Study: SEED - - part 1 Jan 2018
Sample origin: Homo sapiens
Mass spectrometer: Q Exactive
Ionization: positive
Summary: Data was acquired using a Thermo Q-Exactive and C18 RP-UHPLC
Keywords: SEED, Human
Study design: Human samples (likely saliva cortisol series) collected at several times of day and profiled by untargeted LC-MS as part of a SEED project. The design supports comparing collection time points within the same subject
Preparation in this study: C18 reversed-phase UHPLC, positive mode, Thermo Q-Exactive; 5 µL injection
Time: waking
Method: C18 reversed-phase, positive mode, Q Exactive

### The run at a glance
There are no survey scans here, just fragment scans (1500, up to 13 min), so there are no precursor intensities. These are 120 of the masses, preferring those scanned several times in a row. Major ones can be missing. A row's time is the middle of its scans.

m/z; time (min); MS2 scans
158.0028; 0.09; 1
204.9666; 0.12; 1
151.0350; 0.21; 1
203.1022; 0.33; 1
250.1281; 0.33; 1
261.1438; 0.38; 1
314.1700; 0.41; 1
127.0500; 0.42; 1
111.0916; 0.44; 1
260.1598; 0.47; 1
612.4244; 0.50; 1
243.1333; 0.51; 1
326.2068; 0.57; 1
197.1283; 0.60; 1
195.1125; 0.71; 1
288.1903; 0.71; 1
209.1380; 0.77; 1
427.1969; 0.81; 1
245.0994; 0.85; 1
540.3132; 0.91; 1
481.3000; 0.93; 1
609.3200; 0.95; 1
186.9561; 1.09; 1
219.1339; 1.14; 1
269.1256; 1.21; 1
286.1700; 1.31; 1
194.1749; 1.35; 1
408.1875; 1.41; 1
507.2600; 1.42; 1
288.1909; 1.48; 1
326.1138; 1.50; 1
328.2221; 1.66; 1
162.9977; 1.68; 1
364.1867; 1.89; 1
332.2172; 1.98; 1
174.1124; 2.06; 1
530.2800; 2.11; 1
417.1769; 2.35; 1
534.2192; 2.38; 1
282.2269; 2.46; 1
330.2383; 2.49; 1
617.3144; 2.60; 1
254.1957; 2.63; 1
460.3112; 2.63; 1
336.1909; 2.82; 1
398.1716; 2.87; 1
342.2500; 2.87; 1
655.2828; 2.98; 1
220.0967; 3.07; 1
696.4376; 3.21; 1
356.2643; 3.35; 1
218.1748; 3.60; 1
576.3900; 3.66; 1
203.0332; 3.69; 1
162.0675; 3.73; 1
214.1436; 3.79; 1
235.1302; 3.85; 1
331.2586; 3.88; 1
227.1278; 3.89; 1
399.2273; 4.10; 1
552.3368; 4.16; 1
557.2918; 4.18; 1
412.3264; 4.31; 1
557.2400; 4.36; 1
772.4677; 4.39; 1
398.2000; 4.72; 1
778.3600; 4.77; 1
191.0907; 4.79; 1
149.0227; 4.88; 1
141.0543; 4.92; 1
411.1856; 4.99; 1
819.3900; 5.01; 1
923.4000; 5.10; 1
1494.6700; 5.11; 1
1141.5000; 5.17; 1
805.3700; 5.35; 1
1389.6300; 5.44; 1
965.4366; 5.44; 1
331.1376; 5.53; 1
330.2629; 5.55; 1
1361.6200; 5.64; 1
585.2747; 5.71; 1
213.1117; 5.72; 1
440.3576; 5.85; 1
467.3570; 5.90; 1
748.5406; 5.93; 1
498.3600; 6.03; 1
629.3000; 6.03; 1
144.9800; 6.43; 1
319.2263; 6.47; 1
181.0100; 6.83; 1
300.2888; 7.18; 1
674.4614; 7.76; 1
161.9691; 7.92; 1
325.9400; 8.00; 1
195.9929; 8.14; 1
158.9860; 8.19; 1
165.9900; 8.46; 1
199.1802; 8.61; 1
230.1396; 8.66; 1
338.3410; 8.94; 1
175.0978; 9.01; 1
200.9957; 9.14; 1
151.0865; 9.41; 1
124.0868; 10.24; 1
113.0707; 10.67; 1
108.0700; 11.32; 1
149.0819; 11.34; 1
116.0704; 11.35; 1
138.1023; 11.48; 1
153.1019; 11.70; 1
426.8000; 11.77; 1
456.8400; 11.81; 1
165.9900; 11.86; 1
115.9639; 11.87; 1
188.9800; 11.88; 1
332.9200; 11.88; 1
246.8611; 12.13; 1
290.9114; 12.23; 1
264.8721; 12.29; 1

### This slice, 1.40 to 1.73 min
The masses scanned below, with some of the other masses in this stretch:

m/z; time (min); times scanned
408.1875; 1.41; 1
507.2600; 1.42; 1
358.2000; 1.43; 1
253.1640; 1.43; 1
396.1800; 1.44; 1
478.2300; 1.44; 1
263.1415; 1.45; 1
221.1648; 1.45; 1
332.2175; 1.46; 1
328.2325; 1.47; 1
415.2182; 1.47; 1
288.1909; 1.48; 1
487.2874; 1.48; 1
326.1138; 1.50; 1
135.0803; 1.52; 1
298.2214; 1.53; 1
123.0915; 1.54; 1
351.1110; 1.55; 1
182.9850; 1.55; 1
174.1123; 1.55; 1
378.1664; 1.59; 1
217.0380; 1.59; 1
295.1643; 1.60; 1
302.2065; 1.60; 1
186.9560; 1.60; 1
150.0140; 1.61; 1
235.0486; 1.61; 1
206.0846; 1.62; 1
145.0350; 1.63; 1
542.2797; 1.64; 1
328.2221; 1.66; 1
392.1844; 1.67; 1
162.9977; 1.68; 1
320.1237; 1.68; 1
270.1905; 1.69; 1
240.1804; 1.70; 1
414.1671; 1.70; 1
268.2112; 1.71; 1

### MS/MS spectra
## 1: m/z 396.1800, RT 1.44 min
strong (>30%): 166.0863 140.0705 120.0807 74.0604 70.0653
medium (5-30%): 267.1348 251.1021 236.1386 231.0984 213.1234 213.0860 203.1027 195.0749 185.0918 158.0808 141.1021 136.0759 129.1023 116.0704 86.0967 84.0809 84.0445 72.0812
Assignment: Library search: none. Ranked ion formulas (unconfirmed): C15H30N3O7S+ 0.11. Fragments with one fitting formula: 158.0808 C7H12NO3+, 141.1021 C7H13N2O+, 140.0705 C7H10NO2+, 136.0759 C8H10NO+, 129.1023 C6H13N2O+, 120.0807 C8H10N+, 116.0704 C5H10NO2+, 86.0967 C5H12N+, 84.0809 C5H10N+, 84.0445 C4H6NO+, 74.0604 C3H8NO+, 72.0812 C4H10N+, 70.0653 C4H8N+.

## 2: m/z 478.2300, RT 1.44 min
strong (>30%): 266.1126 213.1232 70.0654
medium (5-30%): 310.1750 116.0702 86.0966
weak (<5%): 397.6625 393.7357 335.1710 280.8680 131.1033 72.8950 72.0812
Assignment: Likely formula C22H31N5O7 ([M+H]+, ion C22H32N5O7+).
Peak assignments: 310.1750 C15H24N3O4+ (loss of C7H8N2O3); 266.1126 C12H16N3O4+; 213.1232 C10H17N2O3+; 116.0702 C5H10NO2+; 86.0966 C5H12N+; 72.0812 C4H10N+; 70.0654 C4H8N+
Possible structures for C22H31N5O7 [M+H]+ (probability): O=C1CCC(C(=O)NCC(=O)N2CCCC2C(=O)N2CCCC2C(=O)N2CCCC2C(=O)O)N1 (in silico) 20%; not listed 80%

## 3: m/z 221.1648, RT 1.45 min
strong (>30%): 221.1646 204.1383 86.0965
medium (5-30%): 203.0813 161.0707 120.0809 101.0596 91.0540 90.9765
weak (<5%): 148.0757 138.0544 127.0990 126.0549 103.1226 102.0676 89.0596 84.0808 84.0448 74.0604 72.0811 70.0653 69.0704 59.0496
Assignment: Likely formula C13H20N2O ([M+H]+, ion C13H21N2O+). Class: Benzene and substituted derivatives.
Peak assignments: 221.1646 C13H21N2O+ precursor; 204.1383 C13H18NO+ (loss of NH3); 120.0809 C8H10N+ (loss of C5H11NO); 91.0540 C7H7+ (loss of C6H14N2O); 86.0965 C5H12N+ (loss of C8H9NO); 70.0653 C4H8N+ (loss of C9H13NO)
Possible structures for C13H20N2O [M+H]+ (probability): N-(5-aminopentyl)-2-phenylacetamide, NCCCCCNC(=O)Cc1ccccc1 (in silico) 23%; not listed 77%

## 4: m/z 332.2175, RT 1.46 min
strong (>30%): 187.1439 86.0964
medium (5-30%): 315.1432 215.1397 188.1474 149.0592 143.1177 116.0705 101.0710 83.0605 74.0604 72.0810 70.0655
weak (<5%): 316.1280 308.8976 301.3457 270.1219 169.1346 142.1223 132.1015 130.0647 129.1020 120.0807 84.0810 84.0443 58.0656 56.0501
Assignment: Likely formula C15H29N3O5 ([M+H]+, ion C15H30N3O5+). Class: Carboxylic acids and derivatives.
Peak assignments: 215.1397 C10H19N2O3+ (loss of C5H11NO2); 187.1439 C9H19N2O2+ (loss of C6H11NO3); 149.0592 C9H9O2+; 143.1177 C7H15N2O+ (loss of C8H15NO4); 116.0705 C5H10NO2+; 101.0710 C4H9N2O+; 86.0964 C5H12N+; 84.0810 C5H10N+; 84.0443 C4H6NO+; 83.0605 C4H7N2+; 74.0604 C3H8NO+; 72.0810 C4H10N+; 70.0655 C4H8N+
Possible structures for C15H29N3O5 [M+H]+ (probability): Thr-Leu-Val, CC(C)CC(NC(=O)C(N)C(C)O)C(=O)NC(C(=O)O)C(C)C 16%; Thr-Ile-Val, CCC(C)C(NC(=O)C(N)C(C)O)C(=O)NC(C(=O)O)C(C)C 11%; not listed 73%

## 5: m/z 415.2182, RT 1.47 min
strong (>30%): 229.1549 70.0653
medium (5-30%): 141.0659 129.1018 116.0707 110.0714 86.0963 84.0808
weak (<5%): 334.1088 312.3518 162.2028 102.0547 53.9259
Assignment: Likely formula C18H30N4O7 ([M+H]+, ion C18H31N4O7+).
Peak assignments: 229.1549 C11H21N2O3+ (loss of C7H10N2O4); 141.0659 C6H9N2O2+; 129.1018 C6H13N2O+; 116.0707 C5H10NO2+; 110.0714 C5H8N3+; 102.0547 C4H8NO2+; 86.0963 C5H12N+; 84.0808 C5H10N+; 70.0653 C4H8N+

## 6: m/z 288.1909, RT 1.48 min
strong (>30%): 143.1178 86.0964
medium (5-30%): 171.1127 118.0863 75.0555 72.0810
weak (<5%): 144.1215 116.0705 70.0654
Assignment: Likely formula C13H25N3O4 ([M+H]+, ion C13H26N3O4+).
Peak assignments: 171.1127 C8H15N2O2+ (loss of C5H11NO2); 143.1178 C7H15N2O+ (loss of C6H11NO3); 118.0863 C5H12NO2+ (loss of C8H14N2O2); 86.0964 C5H12N+; 75.0555 C2H7N2O+; 72.0810 C4H10N+
Possible structures for C13H25N3O4 [M+H]+ (probability): Gly-Ile-Val, CCC(C)C(NC(=O)CN)C(=O)NC(C(=O)O)C(C)C 23%; Gly-Leu-Val, CC(C)CC(NC(=O)CN)C(=O)NC(C(=O)O)C(C)C 7%; not listed 70%

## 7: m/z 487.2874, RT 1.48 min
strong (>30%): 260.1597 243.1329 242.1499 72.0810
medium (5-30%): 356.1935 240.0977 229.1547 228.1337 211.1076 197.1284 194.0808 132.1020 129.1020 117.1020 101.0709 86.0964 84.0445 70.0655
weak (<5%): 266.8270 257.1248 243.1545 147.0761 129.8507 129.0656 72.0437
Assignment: Likely formula C21H38N6O7 ([M+H]+, ion C21H39N6O7+). Class: Polypeptides.
Peak assignments: 356.1935 C15H26N5O5+ (loss of C6H13NO2); 260.1597 C11H22N3O4+; 257.1248 C10H17N4O4+; 243.1329 C11H19N2O4+; 242.1499 C11H20N3O3+; 240.0977 C10H14N3O4+; 229.1547 C11H21N2O3+; 228.1337 C10H18N3O3+; 211.1076 C10H15N2O3+; 197.1284 C10H17N2O2+; 194.0808 C10H12NO3+; 132.1020 C6H14NO2+; 129.1020 C6H13N2O+; 129.0656 C5H9N2O2+; 117.1020 C5H13N2O+; 101.0709 C4H9N2O+; 86.0964 C5H12N+; 84.0445 C4H6NO+; 72.0810 C4H10N+; 70.0655 C4H8N+
Possible structures for C21H38N6O7 [M+H]+ (probability): CC(C)CC(NC(=O)C(CCC(N)=O)NC(=O)C(CCC(N)=O)NC(=O)C(N)C(C)C)C(=O)O (in silico) 8%; CCC(C)C(NC(=O)C(CCC(N)=O)NC(=O)C(CCC(N)=O)NC(=O)C(N)C(C)C)C(=O)O (in silico) 3%; not listed 89%

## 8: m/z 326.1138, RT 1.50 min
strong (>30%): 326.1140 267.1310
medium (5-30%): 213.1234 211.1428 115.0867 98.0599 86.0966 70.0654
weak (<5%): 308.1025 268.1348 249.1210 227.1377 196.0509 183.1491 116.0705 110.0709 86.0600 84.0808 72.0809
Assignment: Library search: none. Ranked ion formulas (unconfirmed): C12H21N3NaO4S+ 0.13. Fragments with one fitting formula: 116.0705 C5H10NO2+, 115.0867 C5H11N2O+, 98.0599 C5H8NO+, 86.0966 C5H12N+, 86.0600 C4H8NO+, 70.0654 C4H8N+.

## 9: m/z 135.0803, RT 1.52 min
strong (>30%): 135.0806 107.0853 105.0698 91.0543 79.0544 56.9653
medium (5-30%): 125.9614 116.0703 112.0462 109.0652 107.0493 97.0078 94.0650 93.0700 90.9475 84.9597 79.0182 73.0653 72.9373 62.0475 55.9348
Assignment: Composition C9H11O+; not identified further. May be an in-source fragment.
Peak assignments: 135.0806 C9H11O+ precursor; 109.0652 C7H9O+ (loss of C2H2); 107.0853 C8H11+ (loss of CO); 107.0493 C7H7O+ (loss of C2H4); 105.0698 C8H9+ (loss of CH2O); 93.0700 C7H9+ (loss of C2H2O); 91.0543 C7H7+ (loss of C2H4O); 79.0544 C6H7+ (loss of C3H4O); 79.0182 C5H3O+ (loss of C4H8)

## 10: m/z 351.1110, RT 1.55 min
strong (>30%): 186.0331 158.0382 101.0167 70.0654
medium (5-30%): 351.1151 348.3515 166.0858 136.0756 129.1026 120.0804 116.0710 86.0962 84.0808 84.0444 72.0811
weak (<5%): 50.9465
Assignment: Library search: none. Ranked ion formulas (unconfirmed): C15H19N4O4S+ 0.21. Fragments with one fitting formula: 136.0756 C8H10NO+, 129.1026 C6H13N2O+, 120.0804 C8H10N+, 116.0710 C5H10NO2+, 86.0962 C5H12N+, 84.0808 C5H10N+, 84.0444 C4H6NO+, 72.0811 C4H10N+, 70.0654 C4H8N+.

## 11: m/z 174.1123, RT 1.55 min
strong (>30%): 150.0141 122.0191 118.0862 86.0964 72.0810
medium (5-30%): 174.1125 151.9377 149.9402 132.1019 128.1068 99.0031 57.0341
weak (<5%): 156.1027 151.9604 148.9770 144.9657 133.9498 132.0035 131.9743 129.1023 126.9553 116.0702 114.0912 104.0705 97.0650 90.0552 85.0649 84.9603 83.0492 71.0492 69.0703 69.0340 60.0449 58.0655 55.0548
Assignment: Likely formula C8H15NO3 ([M+H]+, ion C8H16NO3+). Class: Carboxylic acids and derivatives.
Peak assignments: 174.1125 C8H16NO3+ precursor; 132.1019 C6H14NO2+ (loss of C2H2O); 128.1068 C7H14NO+ (loss of CH2O2); 118.0862 C5H12NO2+ (loss of C3H4O); 97.0650 C6H9O+ (loss of C2H7NO2); 86.0964 C5H12N+ (loss of C3H4O3); 83.0492 C5H7O+ (loss of C3H9NO2); 72.0810 C4H10N+ (loss of C4H6O3); 71.0492 C4H7O+ (loss of C4H9NO2); 57.0341 C3H5O+ (loss of C5H11NO2)

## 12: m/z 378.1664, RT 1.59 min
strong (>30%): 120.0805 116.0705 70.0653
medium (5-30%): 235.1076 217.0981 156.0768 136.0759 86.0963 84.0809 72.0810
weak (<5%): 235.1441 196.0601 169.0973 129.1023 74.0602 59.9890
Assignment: [M+H]+ of C18H23N3O6; a weak lead is Phe-Asp-Pro, NC(Cc1ccccc1)C(=O)NC(CC(=O)O)C(=O)N1CCCC1C(=O)O or something close to it. Class: Carboxylic acids and derivatives.
Peak assignments: 235.1076 C12H15N2O3+ (loss of C6H9NO3); 156.0768 C6H10N3O2+; 136.0759 C8H10NO+; 120.0805 C8H10N+; 116.0705 C5H10NO2+; 86.0963 C5H12N+; 84.0809 C5H10N+; 72.0810 C4H10N+; 70.0653 C4H8N+

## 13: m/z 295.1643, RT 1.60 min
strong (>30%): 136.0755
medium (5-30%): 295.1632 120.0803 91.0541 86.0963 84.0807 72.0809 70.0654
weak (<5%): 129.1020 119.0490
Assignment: [M+H]+ of C15H22N2O4: H-Tyr-Ile-OH, CCC(C)C(NC(=O)C(N)Cc1ccc(O)cc1)C(=O)O, or an isomer much like it. Class: Carboxylic acids and derivatives.
Peak assignments: 295.1632 C15H23N2O4+ precursor; 136.0755 C8H10NO+ (loss of C7H13NO3); 120.0803 C8H10N+ (loss of C7H13NO4); 119.0490 C8H7O+ (loss of C7H16N2O3); 91.0541 C7H7+; 86.0963 C5H12N+; 84.0807 C5H10N+; 72.0809 C4H10N+; 70.0654 C4H8N+
Possible structures for C15H22N2O4 [M+H]+ (probability): H-Tyr-Ile-OH, CCC(C)C(NC(=O)C(N)Cc1ccc(O)cc1)C(=O)O 16%; H-Tyr-Leu-OH, CC(C)CC(NC(=O)C(N)Cc1ccc(O)cc1)C(=O)O 9%; not listed 75%

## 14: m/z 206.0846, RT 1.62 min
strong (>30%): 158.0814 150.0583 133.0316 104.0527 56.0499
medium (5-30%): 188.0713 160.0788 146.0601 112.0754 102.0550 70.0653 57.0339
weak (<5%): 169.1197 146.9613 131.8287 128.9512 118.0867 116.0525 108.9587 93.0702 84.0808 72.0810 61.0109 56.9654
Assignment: Likely formula C8H15NO3S ([M+H]+, ion C8H16NO3S+). Class: Carboxylic acids and derivatives.
Peak assignments: 160.0788 C7H14NOS+ (loss of CH2O2); 158.0814 C7H12NO3+ (loss of CH4S); 150.0583 C5H12NO2S+ (loss of C3H4O); 133.0316 C5H9O2S+ (loss of C3H7NO); 112.0754 C6H10NO+ (loss of C2H6O2S); 104.0527 C4H10NS+ (loss of C4H6O3); 102.0550 C4H8NO2+ (loss of C4H8OS); 70.0653 C4H8N+ (loss of C4H8O3S); 61.0109 C2H5S+ (loss of C6H11NO3); 57.0339 C3H5O+ (loss of C5H11NO2S); 56.0499 C3H6N+ (loss of C5H10O3S)
Possible structures for C8H15NO3S [M+H]+ (probability): N-propanoyl-methionine, CCC(=O)NC(CCSC)C(=O)O 17%; not listed 83%

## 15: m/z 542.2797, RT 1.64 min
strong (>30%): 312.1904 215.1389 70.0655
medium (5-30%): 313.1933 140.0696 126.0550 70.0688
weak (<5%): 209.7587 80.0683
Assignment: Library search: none. Formula: undetermined. Fragments with one fitting formula: 126.0550 C6H8NO2+, 70.0655 C4H8N+.

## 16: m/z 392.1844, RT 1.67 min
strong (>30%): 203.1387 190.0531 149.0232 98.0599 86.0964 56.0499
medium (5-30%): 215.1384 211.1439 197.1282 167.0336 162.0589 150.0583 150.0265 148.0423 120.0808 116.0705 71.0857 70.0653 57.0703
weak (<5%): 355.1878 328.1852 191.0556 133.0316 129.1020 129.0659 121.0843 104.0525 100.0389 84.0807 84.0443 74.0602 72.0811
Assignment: Likely formula C16H29N3O6S ([M+H]+, ion C16H30N3O6S+). Class: Polypeptides.
Peak assignments: 215.1384 C10H19N2O3+ (loss of C6H11NO3S); 211.1439 C11H19N2O2+ (loss of C5H11NO4S); 203.1387 C9H19N2O3+ (loss of C7H11NO3S); 197.1282 C10H17N2O2+ (loss of C6H13NO4S); 190.0531 C7H12NO3S+; 167.0336 C8H7O4+; 162.0589 C6H12NO2S+; 150.0583 C5H12NO2S+; 149.0232 C8H5O3+; 148.0423 C5H10NO2S+; 129.1020 C6H13N2O+; 120.0808 C8H10N+; 116.0705 C5H10NO2+; 98.0599 C5H8NO+; 86.0964 C5H12N+; 74.0602 C3H8NO+; 72.0811 C4H10N+; 71.0857 C5H11+; 70.0653 C4H8N+; 57.0703 C4H9+; 56.0499 C3H6N+
Possible structures for C16H29N3O6S [M+H]+ (probability): CCC(C)C(NC(=O)C(CCS(C)=O)NC(C)=O)C(=O)NC(C)C(=O)O (in silico) 12%; CC(=O)NC(CCS(C)=O)C(=O)NC(CC(C)C)C(=O)NC(C)C(=O)O (in silico) 4%; not listed 84%

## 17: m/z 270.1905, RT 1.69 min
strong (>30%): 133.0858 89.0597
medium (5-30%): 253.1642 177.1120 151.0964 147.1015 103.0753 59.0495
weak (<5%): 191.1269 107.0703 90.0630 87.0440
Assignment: Likely formula C11H24O6 ([M+NH4]+, ion C11H28NO6+). Class: Organooxygen compounds.
Peak assignments: 253.1642 C11H25O6+ (loss of NH3); 177.1120 C8H17O4+; 151.0964 C6H15O4+ (loss of C5H13NO2); 147.1015 C7H15O3+; 133.0858 C6H13O3+; 103.0753 C5H11O2+; 89.0597 C4H9O2+; 59.0495 C3H7O+
Possible structures for C11H24O6 [M+NH4]+ (probability): CC(CO)OCCOCCOCCOCCO (in silico) 10%; CC(O)COCCOCCOCCOCCO 10%; 2,5,8,11,14-Pentaoxahexadecan-16-ol, COCCOCCOCCOCCOCCO 7%; not listed 73%

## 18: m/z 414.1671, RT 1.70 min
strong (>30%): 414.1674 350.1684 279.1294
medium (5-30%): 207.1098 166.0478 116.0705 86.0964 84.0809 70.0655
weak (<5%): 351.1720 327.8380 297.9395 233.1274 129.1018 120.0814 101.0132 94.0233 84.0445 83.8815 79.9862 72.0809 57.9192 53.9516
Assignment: Comes out with scan 16, and the two masses fit one molecule, C16H29N3O6S, as [M+H]+ there and [M+Na]+ here. That would make the ion C16H29N3NaO6S+.
Peak assignments: 414.1674 C16H29N3NaO6S+ precursor; 350.1684 C15H25N3NaO5+ (loss of CH4OS); 279.1294 C15H21NO2S+•; 233.1274 C13H17N2O2+; 207.1098 C9H16N2NaO2+; 166.0478 C6H9NNaO3+; 129.1018 C6H13N2O+; 120.0814 C8H10N+; 116.0705 C5H10NO2+; 86.0964 C5H12N+; 84.0809 C5H10N+; 84.0445 C4H6NO+; 72.0809 C4H10N+; 70.0655 C4H8N+
Possible structures for C16H29N3O6S [M+Na]+ (probability): CCC(C)C(NC(=O)C(CCS(C)=O)NC(C)=O)C(=O)NC(C)C(=O)O (in silico) 7%; CC(=O)NC(CCS(C)=O)C(=O)NC(CC(C)C)C(=O)NC(C)C(=O)O (in silico) 6%; not listed 87%

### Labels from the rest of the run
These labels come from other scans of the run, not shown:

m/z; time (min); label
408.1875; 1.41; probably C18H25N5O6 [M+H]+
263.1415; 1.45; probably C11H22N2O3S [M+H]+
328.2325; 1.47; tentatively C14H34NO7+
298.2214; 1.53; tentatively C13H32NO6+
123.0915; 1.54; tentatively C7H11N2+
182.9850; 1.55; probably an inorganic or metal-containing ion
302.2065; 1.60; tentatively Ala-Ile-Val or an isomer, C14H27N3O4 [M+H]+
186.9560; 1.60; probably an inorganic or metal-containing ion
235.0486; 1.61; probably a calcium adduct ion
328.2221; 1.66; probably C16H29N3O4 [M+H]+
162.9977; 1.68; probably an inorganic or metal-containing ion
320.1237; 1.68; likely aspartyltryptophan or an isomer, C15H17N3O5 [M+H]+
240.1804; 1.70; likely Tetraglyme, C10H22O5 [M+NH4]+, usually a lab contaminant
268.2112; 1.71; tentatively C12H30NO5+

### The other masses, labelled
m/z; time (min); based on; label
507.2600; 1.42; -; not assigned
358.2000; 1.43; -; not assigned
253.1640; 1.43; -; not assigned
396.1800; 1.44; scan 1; not assigned
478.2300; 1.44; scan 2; probably C22H31N5O7 [M+H]+
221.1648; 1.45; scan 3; probably C13H20N2O [M+H]+
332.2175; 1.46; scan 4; probably C15H29N3O5 [M+H]+
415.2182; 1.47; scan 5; probably C18H30N4O7 [M+H]+
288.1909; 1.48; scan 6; probably C13H25N3O4 [M+H]+
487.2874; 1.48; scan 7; probably C21H38N6O7 [M+H]+
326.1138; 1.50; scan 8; not assigned
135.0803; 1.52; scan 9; C9H11O+
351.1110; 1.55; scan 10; not assigned
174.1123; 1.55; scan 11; probably C8H15NO3 [M+H]+
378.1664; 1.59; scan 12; tentatively Phe-Asp-Pro or an isomer, C18H23N3O6 [M+H]+
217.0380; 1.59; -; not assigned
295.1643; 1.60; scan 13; H-Tyr-Ile-OH or an isomer, C15H22N2O4 [M+H]+
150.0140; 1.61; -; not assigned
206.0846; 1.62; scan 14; probably C8H15NO3S [M+H]+
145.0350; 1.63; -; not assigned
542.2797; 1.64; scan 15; not assigned
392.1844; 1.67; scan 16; probably C16H29N3O6S [M+H]+
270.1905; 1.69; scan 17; probably C11H24O6 [M+NH4]+
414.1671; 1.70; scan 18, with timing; probably [M+Na]+ of the molecule that gives 392.1844 (C16H29N3O6S)

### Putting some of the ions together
- At 1.67 min, 2 masses probably come from one molecule, C16H29N3O6S: 392.1844 [M+H]+ and 414.1671 [M+Na]+.